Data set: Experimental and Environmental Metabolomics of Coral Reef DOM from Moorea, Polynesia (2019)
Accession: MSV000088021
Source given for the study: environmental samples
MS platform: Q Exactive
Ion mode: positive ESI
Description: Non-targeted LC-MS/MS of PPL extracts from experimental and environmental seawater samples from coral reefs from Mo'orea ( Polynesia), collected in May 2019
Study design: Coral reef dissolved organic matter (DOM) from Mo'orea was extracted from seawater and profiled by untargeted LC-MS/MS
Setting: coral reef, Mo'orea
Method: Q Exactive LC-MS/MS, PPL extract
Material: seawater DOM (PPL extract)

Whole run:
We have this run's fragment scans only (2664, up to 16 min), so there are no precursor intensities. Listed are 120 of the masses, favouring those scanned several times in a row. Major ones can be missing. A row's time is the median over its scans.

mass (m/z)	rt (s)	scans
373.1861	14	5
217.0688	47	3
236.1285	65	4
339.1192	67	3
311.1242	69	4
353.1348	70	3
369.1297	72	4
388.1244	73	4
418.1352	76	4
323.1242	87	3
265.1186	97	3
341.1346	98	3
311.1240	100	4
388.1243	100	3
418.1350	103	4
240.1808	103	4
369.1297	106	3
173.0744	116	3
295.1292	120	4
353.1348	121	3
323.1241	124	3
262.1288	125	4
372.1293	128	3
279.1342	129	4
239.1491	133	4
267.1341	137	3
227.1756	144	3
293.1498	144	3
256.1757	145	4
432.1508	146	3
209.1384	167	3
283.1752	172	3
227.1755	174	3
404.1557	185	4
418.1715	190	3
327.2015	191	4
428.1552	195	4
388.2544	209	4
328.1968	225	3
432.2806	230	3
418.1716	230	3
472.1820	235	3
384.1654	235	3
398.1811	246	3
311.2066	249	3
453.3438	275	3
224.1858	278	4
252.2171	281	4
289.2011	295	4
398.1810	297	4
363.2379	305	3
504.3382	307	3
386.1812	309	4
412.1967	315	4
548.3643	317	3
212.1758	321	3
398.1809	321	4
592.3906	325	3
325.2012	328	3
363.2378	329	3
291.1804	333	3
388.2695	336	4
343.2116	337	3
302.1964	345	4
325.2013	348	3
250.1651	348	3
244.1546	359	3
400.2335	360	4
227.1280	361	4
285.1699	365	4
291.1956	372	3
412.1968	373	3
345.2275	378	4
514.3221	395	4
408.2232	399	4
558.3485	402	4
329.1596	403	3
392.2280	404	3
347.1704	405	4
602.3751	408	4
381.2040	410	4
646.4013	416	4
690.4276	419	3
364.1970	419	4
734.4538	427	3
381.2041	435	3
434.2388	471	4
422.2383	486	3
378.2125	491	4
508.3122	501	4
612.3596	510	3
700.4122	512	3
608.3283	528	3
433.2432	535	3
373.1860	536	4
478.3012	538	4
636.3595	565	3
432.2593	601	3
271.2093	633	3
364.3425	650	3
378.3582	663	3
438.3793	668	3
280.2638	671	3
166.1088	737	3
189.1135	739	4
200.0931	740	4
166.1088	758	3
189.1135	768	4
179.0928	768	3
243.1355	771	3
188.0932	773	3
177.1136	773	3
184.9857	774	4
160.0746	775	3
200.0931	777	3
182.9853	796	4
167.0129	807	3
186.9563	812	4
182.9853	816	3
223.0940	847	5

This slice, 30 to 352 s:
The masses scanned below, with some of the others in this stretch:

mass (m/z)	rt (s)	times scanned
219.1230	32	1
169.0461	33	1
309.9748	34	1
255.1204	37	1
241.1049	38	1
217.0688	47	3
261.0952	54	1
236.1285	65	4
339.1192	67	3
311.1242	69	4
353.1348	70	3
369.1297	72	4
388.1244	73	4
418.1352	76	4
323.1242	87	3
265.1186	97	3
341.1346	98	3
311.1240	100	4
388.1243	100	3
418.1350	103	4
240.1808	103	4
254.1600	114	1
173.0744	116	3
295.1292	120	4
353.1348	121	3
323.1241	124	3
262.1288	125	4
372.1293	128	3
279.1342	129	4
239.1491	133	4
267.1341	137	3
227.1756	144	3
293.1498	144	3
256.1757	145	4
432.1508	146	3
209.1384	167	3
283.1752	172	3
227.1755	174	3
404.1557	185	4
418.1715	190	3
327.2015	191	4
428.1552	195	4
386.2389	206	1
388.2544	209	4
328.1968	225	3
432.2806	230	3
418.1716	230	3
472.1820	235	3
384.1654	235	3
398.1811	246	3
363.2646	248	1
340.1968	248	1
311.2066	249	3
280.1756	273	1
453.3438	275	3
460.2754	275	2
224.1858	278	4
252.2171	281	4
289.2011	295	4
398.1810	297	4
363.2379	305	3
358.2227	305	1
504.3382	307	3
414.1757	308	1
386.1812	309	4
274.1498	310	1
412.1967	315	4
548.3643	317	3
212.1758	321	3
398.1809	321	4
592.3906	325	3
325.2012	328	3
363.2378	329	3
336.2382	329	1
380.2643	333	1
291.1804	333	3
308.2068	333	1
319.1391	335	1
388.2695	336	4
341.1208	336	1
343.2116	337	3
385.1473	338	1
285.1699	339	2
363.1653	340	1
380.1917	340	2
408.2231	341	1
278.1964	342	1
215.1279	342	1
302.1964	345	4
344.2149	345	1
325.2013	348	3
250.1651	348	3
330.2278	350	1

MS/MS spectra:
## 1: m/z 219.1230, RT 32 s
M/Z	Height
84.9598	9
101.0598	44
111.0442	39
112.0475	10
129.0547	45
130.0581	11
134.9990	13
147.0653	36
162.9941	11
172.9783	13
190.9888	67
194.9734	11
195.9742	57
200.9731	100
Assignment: Ion C10H19O5+, likely [M+H]+ of C10H18O5; structure open.

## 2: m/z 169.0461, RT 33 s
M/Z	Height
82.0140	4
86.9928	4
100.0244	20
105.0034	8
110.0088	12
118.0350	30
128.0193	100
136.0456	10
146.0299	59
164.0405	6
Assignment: Likely magnesium adduct ion: MgC5H9N2O3+. Estimated probability 0.93.

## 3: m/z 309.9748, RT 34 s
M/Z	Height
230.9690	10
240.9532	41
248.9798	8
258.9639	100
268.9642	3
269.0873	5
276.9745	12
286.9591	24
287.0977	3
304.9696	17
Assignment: Reads as inorganic or metal-containing ion. Estimated probability 0.80.

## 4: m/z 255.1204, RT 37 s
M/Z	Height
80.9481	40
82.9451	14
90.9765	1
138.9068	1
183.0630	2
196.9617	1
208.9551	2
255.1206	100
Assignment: Composition C11H20NaO5+; not identified further. Another ion of the same compound would help confirm this.

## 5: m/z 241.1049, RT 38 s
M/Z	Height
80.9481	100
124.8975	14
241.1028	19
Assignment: Ion formula probably C10H18NaO5+. Another ion of the same compound would help confirm this. Much of the strong signal is not assigned to this ion.

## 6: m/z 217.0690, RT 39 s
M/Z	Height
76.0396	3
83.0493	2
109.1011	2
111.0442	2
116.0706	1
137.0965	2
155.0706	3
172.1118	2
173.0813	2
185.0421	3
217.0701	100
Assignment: Ion formula probably C7H14NaO6+. This scan alone may not settle the call.

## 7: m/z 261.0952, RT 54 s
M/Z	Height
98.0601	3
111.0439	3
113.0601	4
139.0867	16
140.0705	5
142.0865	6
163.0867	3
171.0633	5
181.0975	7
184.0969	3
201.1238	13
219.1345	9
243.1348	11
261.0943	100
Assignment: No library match. Formula: undetermined. Low-mass fragments fit 142.0865 C7H12NO2+, 140.0705 C7H10NO2+, 139.0867 C7H11N2O+, 111.0439 C6H7O2+, 98.0601 C5H8NO+.

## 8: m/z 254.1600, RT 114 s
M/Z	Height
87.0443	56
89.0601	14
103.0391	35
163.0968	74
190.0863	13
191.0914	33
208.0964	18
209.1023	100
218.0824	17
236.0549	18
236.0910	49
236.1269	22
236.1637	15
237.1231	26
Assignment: Ion C10H24NO6+, likely [M+NH4]+ of C10H20O6; structure open. Estimated probability 0.77.
Fragment ions:
- 87.0443: C4H7O2+
- 89.0601: C4H9O2+ (loss of C6H15NO4)
- 103.0391: C4H7O3+
- 163.0968: C7H15O4+ (loss of C3H9NO2)
- 191.0914: C8H15O5+
- 209.1023: C8H17O6+ (loss of C2H7N)

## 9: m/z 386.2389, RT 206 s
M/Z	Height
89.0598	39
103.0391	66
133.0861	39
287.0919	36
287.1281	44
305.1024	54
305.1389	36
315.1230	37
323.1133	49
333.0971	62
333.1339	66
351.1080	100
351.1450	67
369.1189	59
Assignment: Ion C16H36NO9+, likely [M+NH4]+ of C16H32O9; structure open. Much of the strong signal is not assigned to this ion.

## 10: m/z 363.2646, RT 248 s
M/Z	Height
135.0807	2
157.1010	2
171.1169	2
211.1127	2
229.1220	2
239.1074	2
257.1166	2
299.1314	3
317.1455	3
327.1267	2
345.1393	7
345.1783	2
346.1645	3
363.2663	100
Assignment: Ion formula probably C21H35N2O3+. This scan alone may not settle the call.

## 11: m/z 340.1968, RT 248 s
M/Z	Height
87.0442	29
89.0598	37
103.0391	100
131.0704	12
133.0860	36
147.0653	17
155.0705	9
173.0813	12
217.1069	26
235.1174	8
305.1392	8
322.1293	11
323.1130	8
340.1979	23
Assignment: [M+NH4]+ of C14H26O8; best candidate, uncertain: 1,4,7,10,13,16,19-heptaoxacyclohenicosan-2-one, O=C1COCCOCCOCCOCCOCCOCCO1. Estimated probability 0.60.
Fragment ions:
- 87.0442: C4H7O2+
- 89.0598: C4H9O2+
- 103.0391: C4H7O3+
- 131.0704: C6H11O3+
- 133.0860: C6H13O3+
- 147.0653: C6H11O4+ (loss of C8H19NO4)
- 155.0705: C8H11O3+
- 173.0813: C8H13O4+
- 235.1174: C10H19O6+ (loss of C4H11NO2)
- 340.1979: C14H30NO8+ precursor
Ranked candidates for C14H26O8 [M+NH4]+:
- 60% 1,4,7,10,13,16,19-heptaoxacyclohenicosan-2-one, O=C1COCCOCCOCCOCCOCCOCCO1
- 40% something else

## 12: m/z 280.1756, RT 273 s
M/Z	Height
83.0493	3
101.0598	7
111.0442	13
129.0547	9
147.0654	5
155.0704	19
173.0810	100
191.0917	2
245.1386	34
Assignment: Ion C12H26NO6+, likely [M+NH4]+ of C12H22O6; structure open. Much of the strong signal is not assigned to this ion.

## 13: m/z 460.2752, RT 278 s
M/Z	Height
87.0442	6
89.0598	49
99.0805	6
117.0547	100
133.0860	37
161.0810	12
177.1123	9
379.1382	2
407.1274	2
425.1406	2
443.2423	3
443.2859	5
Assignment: Likely COC(=O)COCCOCCOCCOCCOCCOCCOCCOCCO (C19H38O11, [M+NH4]+). Estimated probability 0.73.
Fragment ions:
- 87.0442: C4H7O2+
- 89.0598: C4H9O2+ (piece *CCOCCO)
- 99.0805: C6H11O+
- 117.0547: C5H9O3+
- 133.0860: C6H13O3+ (piece *CCOCCOCCO)
- 161.0810: C7H13O4+
- 177.1123: C8H17O4+ (piece *CCOCCOCCOCCO)
Ranked candidates for C19H38O11 [M+NH4]+:
- 73% COC(=O)COCCOCCOCCOCCOCCOCCOCCOCCO
- 5% O=C(O)CCOCCOCCOCCOCCOCCOCCOCCOCCO
- 22% something else

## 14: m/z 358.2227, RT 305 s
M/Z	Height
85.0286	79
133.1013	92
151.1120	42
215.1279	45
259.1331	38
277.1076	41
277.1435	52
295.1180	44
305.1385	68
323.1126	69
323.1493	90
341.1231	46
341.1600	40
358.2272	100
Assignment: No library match. Formula: undetermined. Low-mass fragments fit 151.1120 C10H15O+, 133.1013 C10H13+, 85.0286 C4H5O2+.

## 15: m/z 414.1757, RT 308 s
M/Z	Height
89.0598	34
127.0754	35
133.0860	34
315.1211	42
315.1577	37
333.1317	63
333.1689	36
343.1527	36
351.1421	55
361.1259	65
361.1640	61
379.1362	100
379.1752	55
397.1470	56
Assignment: Composition C19H28NO9+; not identified further. This scan alone may not settle the call.

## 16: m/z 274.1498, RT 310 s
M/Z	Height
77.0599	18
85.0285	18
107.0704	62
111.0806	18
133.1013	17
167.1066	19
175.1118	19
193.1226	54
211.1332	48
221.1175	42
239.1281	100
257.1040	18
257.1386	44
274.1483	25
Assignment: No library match. Formula: undetermined. Low-mass fragments fit 107.0704 C4H11O3+, 77.0599 C3H9O2+.

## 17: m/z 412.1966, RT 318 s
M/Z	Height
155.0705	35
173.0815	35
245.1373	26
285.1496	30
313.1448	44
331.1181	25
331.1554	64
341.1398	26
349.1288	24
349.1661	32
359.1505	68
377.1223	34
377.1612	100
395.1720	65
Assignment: Ion C20H30NO8+, likely [M+NH4]+ of C20H26O8; structure open.

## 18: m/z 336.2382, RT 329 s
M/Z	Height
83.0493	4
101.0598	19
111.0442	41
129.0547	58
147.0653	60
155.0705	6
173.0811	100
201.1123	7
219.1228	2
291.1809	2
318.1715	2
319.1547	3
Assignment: Ion C16H34NO6+, likely [M+NH4]+ of C16H30O6; structure open. Estimated probability 0.88.
Fragment ions:
- 101.0598: C5H9O2+
- 111.0442: C6H7O2+
- 129.0547: C6H9O3+
- 147.0653: C6H11O4+ (loss of C10H23NO2)
- 155.0705: C8H11O3+
- 173.0811: C8H13O4+

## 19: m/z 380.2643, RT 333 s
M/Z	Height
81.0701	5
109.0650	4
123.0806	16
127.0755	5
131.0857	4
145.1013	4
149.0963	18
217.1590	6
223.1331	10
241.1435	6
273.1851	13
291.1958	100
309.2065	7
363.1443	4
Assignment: Ion C18H38NO7+, likely [M+NH4]+ of C18H34O7; structure open. Estimated probability 0.89.
Fragment ions:
- 81.0701: C6H9+
- 123.0806: C8H11O+
- 127.0755: C7H11O2+
- 131.0857: C10H11+
- 149.0963: C10H13O+
- 217.1590: C15H21O+
- 291.1958: C18H27O3+
- 309.2065: C18H29O4+

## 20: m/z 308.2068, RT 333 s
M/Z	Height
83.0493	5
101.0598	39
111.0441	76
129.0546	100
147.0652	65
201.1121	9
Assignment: Ion C14H30NO6+, likely [M+NH4]+ of C14H26O6; structure open. Estimated probability 0.99. Likely class: Fatty Acyls.
Fragment ions:
- 83.0493: C5H7O+
- 101.0598: C5H9O2+
- 111.0441: C6H7O2+
- 129.0546: C6H9O3+
- 147.0652: C6H11O4+ (loss of C8H19NO2)
Ranked candidates for C14H26O6 [M+NH4]+:
- 8% AA-BD2 linear, O=C(CCCCC(=O)OCCCCO)OCCCCO
- 5% bis(1-hydroxybutyl) hexanedioate, CCCC(O)OC(=O)CCCCC(=O)OC(O)CCC
- 87% something else

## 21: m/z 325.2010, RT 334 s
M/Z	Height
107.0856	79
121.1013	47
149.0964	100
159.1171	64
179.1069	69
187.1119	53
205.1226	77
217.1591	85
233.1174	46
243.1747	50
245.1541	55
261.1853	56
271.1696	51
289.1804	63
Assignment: Composition C18H29O5+; not identified further. Estimated probability 1.00.
Fragment ions:
- 107.0856: C8H11+
- 121.1013: C9H13+
- 149.0964: C10H13O+ (loss of C8H16O4)
- 159.1171: C12H15+ (loss of C6H14O5)
- 179.1069: C11H15O2+ (loss of C7H14O3)
- 205.1226: C13H17O2+ (loss of C5H12O3)
- 217.1591: C15H21O+ (loss of C3H8O4)
- 243.1747: C17H23O+
- 245.1541: C16H21O2+
- 261.1853: C17H25O2+ (loss of CH2O2 + H2O)
- 271.1696: C18H23O2+ (loss of 3 H2O)
- 289.1804: C18H25O3+ (loss of 2 H2O)

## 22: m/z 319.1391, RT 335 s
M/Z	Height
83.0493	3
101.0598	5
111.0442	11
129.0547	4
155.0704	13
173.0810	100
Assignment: Composition C14H23O8+; not identified further. Estimated probability 1.00.
Fragment ions:
- 101.0598: C5H9O2+
- 111.0442: C6H7O2+
- 129.0547: C6H9O3+ (loss of C8H14O5)
- 155.0704: C8H11O3+ (loss of C6H12O5)
- 173.0810: C8H13O4+ (loss of C6H10O4)

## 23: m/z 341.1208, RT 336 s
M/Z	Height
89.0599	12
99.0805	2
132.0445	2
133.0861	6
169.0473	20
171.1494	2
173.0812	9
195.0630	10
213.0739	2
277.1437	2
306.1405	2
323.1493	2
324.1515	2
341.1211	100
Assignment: [M+Na]+ of C14H22O8; a weak lead is 6-[2-(5-carboxypentanoyloxy)ethoxy]-6-oxohexanoic acid, O=C(O)CCCCC(=O)OCCOC(=O)CCCCC(=O)O or something close to it. Estimated probability 0.51.
Fragment ions:
- 89.0599: C4H9O2+
- 99.0805: C6H11O+
- 133.0861: C6H13O3+
- 169.0473: C6H10NaO4+ (loss of C8H12O4)
- 173.0812: C8H13O4+ (loss of C6H9NaO4)
- 195.0630: C8H12NaO4+ (loss of C6H10O4)
- 213.0739: C8H14NaO5+ (loss of C6H8O3)
- 341.1211: C14H22NaO8+ precursor
Ranked candidates for C14H22O8 [M+Na]+:
- 27% 6-[2-(5-carboxypentanoyloxy)ethoxy]-6-oxohexanoic acid, O=C(O)CCCCC(=O)OCCOC(=O)CCCCC(=O)O
- 73% something else

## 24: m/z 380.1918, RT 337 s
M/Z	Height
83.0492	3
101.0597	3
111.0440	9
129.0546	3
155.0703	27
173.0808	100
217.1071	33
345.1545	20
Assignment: Likely O=C(O)CCCCC(=O)OCCOCCOC(=O)CCCCC(=O)O (C16H26O9, [M+NH4]+). Estimated probability 0.79.
Fragment ions:
- 111.0440: C6H7O2+
- 155.0703: C8H11O3+
- 173.0808: C8H13O4+ (piece *CCOC(=O)CCCCC(=O)O)
- 217.1071: C10H17O5+ (piece *CCOCCOC(=O)CCCCC(=O)O)
- 345.1545: C16H25O8+ (loss of H2O + NH3)
Ranked candidates for C16H26O9 [M+NH4]+:
- 79% O=C(O)CCCCC(=O)OCCOCCOC(=O)CCCCC(=O)O
- 21% something else

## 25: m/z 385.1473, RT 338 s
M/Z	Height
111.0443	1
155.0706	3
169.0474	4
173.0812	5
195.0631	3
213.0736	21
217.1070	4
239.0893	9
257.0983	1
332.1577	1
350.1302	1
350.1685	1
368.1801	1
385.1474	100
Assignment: Appears at about the same time as scan 24, and together they fit one molecule, C16H26O9, as [M+NH4]+ there and [M+Na]+ here. That would make the ion C16H26NaO9+.
Fragment ions:
- 111.0443: C6H7O2+
- 155.0706: C8H11O3+
- 169.0474: C6H10NaO4+
- 173.0812: C8H13O4+
- 195.0631: C8H12NaO4+ (loss of C8H14O5)
- 213.0736: C8H14NaO5+ (loss of C8H12O4)
- 217.1070: C10H17O5+ (loss of C6H9NaO4)
- 239.0893: C10H16NaO5+ (loss of C6H10O4)
- 385.1474: C16H26NaO9+ precursor
Ranked candidates for C16H26O9 [M+Na]+:
- 19% O=C(O)CCCCC(=O)OCCOC(=O)CCCCC(=O)OCCO (in silico)
- 81% something else

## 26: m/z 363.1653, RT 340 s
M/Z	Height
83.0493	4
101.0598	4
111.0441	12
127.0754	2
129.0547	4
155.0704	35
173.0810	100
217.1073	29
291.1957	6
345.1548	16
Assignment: Comes out with scan 24, and the two masses fit one molecule, C16H26O9, as [M+NH4]+ there and [M+H]+ here. So this ion is probably C16H27O9+.
Fragment ions:
- 83.0493: C5H7O+
- 101.0598: C5H9O2+
- 111.0441: C6H7O2+
- 129.0547: C6H9O3+
- 155.0704: C8H11O3+
- 173.0810: C8H13O4+ (loss of C8H14O5)
- 217.1073: C10H17O5+ (loss of C6H10O4)
- 345.1548: C16H25O8+ (loss of H2O)

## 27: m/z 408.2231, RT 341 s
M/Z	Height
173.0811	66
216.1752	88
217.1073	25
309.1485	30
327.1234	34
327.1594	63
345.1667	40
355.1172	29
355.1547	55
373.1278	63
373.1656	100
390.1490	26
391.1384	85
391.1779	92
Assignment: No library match. Formula: undetermined. Low-mass fragments fit 173.0811 C8H13O4+.

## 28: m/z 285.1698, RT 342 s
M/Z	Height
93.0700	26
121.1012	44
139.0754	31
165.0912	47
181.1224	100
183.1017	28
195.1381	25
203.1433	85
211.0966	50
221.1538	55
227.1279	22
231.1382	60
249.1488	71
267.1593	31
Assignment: Composition C15H25O5+; not identified further. Estimated probability 1.00.
Fragment ions:
- 93.0700: C7H9+ (loss of C8H16O5)
- 121.1012: C9H13+ (loss of C6H12O5)
- 139.0754: C8H11O2+ (loss of C7H14O3)
- 165.0912: C10H13O2+ (loss of C5H12O3)
- 181.1224: C11H17O2+ (loss of C4H8O3)
- 183.1017: C10H15O3+ (loss of C5H10O2)
- 195.1381: C12H19O2+ (loss of C3H6O3)
- 203.1433: C14H19O+
- 211.0966: C11H15O4+ (loss of C4H10O)
- 221.1538: C14H21O2+ (loss of CH2O2 + H2O)
- 227.1279: C12H19O4+ (loss of C3H6O)
- 231.1382: C15H19O2+ (loss of 3 H2O)
- 249.1488: C15H21O3+ (loss of 2 H2O)
- 267.1593: C15H23O4+ (loss of H2O)

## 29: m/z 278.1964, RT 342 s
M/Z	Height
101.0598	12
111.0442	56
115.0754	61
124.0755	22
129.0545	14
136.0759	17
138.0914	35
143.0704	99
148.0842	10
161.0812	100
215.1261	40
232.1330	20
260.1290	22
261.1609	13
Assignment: Composition C13H28NO5+; not identified further. Estimated probability 0.98.
Fragment ions:
- 101.0598: C5H9O2+ (loss of C8H19NO3)
- 111.0442: C6H7O2+
- 115.0754: C6H11O2+ (loss of C7H17NO3)
- 129.0545: C6H9O3+
- 143.0704: C7H11O3+
- 161.0812: C7H13O4+ (loss of C6H15NO)

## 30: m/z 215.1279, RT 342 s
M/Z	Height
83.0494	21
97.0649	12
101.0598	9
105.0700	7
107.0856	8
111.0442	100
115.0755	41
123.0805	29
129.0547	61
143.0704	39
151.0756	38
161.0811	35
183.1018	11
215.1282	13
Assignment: Composition C11H19O4+; not identified further. Estimated probability 0.99.
Fragment ions:
- 83.0494: C5H7O+ (loss of C6H12O3)
- 97.0649: C6H9O+ (loss of C5H10O3)
- 101.0598: C5H9O2+ (loss of C6H10O2)
- 105.0700: C8H9+
- 107.0856: C8H11+ (loss of C3H8O4)
- 111.0442: C6H7O2+ (loss of C5H12O2)
- 115.0755: C6H11O2+ (loss of C5H8O2)
- 123.0805: C8H11O+ (loss of C3H8O3)
- 129.0547: C6H9O3+ (loss of C5H10O)
- 143.0704: C7H11O3+ (loss of C4H8O)
- 151.0756: C9H11O2+
- 161.0811: C7H13O4+ (loss of C4H6)
- 183.1018: C10H15O3+ (loss of CH4O)
- 215.1282: C11H19O4+ precursor

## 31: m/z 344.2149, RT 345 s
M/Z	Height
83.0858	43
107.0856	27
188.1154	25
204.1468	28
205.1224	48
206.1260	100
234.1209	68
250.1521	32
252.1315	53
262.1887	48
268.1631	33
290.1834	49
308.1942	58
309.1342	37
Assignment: Ion formula probably C18H31O6+. What was isolated is the M+1 isotope of that ion.

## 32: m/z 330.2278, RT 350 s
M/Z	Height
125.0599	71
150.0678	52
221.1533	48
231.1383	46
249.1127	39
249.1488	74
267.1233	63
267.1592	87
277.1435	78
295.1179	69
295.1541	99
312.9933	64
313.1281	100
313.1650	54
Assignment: Ion C17H32NO5+, likely [M+NH4]+ of C17H28O5; structure open.

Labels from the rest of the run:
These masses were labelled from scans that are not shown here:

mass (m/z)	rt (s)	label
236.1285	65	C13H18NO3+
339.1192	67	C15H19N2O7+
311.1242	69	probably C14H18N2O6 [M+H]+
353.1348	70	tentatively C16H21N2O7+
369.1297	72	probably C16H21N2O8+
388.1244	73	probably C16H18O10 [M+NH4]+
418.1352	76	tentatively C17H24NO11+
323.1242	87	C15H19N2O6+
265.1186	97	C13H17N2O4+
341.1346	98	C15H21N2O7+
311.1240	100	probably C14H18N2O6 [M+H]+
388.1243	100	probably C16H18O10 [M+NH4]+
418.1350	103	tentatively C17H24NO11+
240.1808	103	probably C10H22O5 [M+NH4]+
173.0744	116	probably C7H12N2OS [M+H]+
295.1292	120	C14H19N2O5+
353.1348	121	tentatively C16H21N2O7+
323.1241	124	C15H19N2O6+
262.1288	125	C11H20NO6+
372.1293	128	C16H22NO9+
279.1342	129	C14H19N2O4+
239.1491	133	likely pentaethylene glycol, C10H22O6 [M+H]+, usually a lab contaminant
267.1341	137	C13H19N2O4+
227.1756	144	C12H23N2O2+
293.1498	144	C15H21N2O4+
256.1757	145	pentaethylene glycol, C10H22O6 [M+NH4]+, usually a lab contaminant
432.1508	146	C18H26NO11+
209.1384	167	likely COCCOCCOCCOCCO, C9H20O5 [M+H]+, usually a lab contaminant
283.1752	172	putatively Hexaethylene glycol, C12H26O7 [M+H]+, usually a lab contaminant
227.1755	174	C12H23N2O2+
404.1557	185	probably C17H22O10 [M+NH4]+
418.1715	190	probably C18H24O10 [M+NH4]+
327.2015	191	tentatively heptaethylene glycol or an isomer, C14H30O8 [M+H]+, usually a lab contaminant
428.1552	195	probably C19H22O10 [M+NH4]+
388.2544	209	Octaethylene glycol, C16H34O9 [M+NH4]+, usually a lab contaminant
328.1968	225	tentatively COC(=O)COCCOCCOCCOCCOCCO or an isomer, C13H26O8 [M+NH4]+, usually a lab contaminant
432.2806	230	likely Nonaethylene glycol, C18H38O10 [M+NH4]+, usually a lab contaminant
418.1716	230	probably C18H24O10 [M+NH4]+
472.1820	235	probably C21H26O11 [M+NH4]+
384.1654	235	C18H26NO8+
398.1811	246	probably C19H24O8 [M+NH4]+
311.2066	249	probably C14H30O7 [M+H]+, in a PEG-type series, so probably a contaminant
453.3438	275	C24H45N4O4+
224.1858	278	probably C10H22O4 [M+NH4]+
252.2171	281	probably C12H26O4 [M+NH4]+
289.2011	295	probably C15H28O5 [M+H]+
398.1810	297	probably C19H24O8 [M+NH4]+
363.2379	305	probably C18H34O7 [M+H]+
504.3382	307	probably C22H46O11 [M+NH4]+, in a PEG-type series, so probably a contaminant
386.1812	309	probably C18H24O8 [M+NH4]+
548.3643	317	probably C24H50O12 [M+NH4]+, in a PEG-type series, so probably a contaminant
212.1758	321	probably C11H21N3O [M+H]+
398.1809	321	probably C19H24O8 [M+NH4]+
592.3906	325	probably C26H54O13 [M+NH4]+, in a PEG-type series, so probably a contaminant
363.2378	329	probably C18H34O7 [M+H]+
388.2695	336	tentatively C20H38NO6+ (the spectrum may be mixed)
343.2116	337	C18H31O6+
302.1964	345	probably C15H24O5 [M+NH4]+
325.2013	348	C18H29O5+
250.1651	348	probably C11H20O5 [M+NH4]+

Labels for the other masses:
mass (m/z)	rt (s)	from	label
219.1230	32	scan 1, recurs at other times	probably C10H18O5 [M+H]+ (perhaps background, or a peak's tail)
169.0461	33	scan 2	probably a magnesium adduct ion
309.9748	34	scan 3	probably an inorganic or metal-containing ion
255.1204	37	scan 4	probably C11H20NaO5+
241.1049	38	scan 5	tentatively C10H18NaO5+ (the spectrum may be mixed)
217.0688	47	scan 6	tentatively C7H14NaO6+
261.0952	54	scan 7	no label
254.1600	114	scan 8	probably C10H20O6 [M+NH4]+
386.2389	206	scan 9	probably C16H32O9 [M+NH4]+ (the spectrum may be mixed)
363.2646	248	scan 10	tentatively C21H35N2O3+
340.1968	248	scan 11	tentatively 1,4,7,10,13,16,19-heptaoxacyclohenicosan-2-one, C14H26O8 [M+NH4]+, usually a lab contaminant
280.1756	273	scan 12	probably C12H22O6 [M+NH4]+ (the spectrum may be mixed)
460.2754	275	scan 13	likely COC(=O)COCCOCCOCCOCCOCCOCCOCCOCCO, C19H38O11 [M+NH4]+, usually a lab contaminant
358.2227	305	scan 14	no label
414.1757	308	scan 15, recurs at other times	probably C19H28NO9+ (perhaps background, or a peak's tail)
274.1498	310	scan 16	no label
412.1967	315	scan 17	probably C20H26O8 [M+NH4]+
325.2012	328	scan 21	C18H29O5+
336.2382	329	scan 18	probably C16H30O6 [M+NH4]+
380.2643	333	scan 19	probably C18H34O7 [M+NH4]+
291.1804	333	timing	probably [M+H]+ of the molecule that gives 308.2068 (C14H26O6)
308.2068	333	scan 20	probably C14H26O6 [M+NH4]+
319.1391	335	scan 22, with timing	probably [M+H]+ of the molecule that gives 341.1208 (C14H22O8), usually a lab contaminant
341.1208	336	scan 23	tentatively 6-[2-(5-carboxypentanoyloxy)ethoxy]-6-oxohexanoic acid or an isomer, C14H22O8 [M+Na]+, usually a lab contaminant
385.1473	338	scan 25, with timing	probably [M+Na]+ of the molecule that gives 380.1917 (likely O=C(O)CCCCC(=O)OCCOCCOC(=O)CCCCC(=O)O), usually a lab contaminant
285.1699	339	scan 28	C15H25O5+
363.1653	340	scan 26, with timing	probably [M+H]+ of the molecule that gives 380.1917 (likely O=C(O)CCCCC(=O)OCCOCCOC(=O)CCCCC(=O)O), usually a lab contaminant
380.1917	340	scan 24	likely O=C(O)CCCCC(=O)OCCOCCOC(=O)CCCCC(=O)O, C16H26O9 [M+NH4]+, usually a lab contaminant
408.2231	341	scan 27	no label
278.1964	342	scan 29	C13H28NO5+
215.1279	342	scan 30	C11H19O4+
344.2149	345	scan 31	perhaps an isotope peak of C18H31O6+
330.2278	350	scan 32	probably C17H28O5 [M+NH4]+

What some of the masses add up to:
- At 333 s, 2 masses probably come from one molecule, C14H26O6: 308.2068 [M+NH4]+ and 291.1804 [M+H]+.
- At 336 s, 2 masses probably come from one molecule, tentatively 6-[2-(5-carboxypentanoyloxy)ethoxy]-6-oxohexanoic acid or an isomer (C14H22O8), usually a lab contaminant: 341.1208 [M+Na]+ and 319.1391 [M+H]+.
- At 340 s, 3 masses probably come from one molecule, likely O=C(O)CCCCC(=O)OCCOCCOC(=O)CCCCC(=O)O (C16H26O9), usually a lab contaminant: 380.1917 [M+NH4]+, 363.1653 [M+H]+ and 385.1473 [M+Na]+.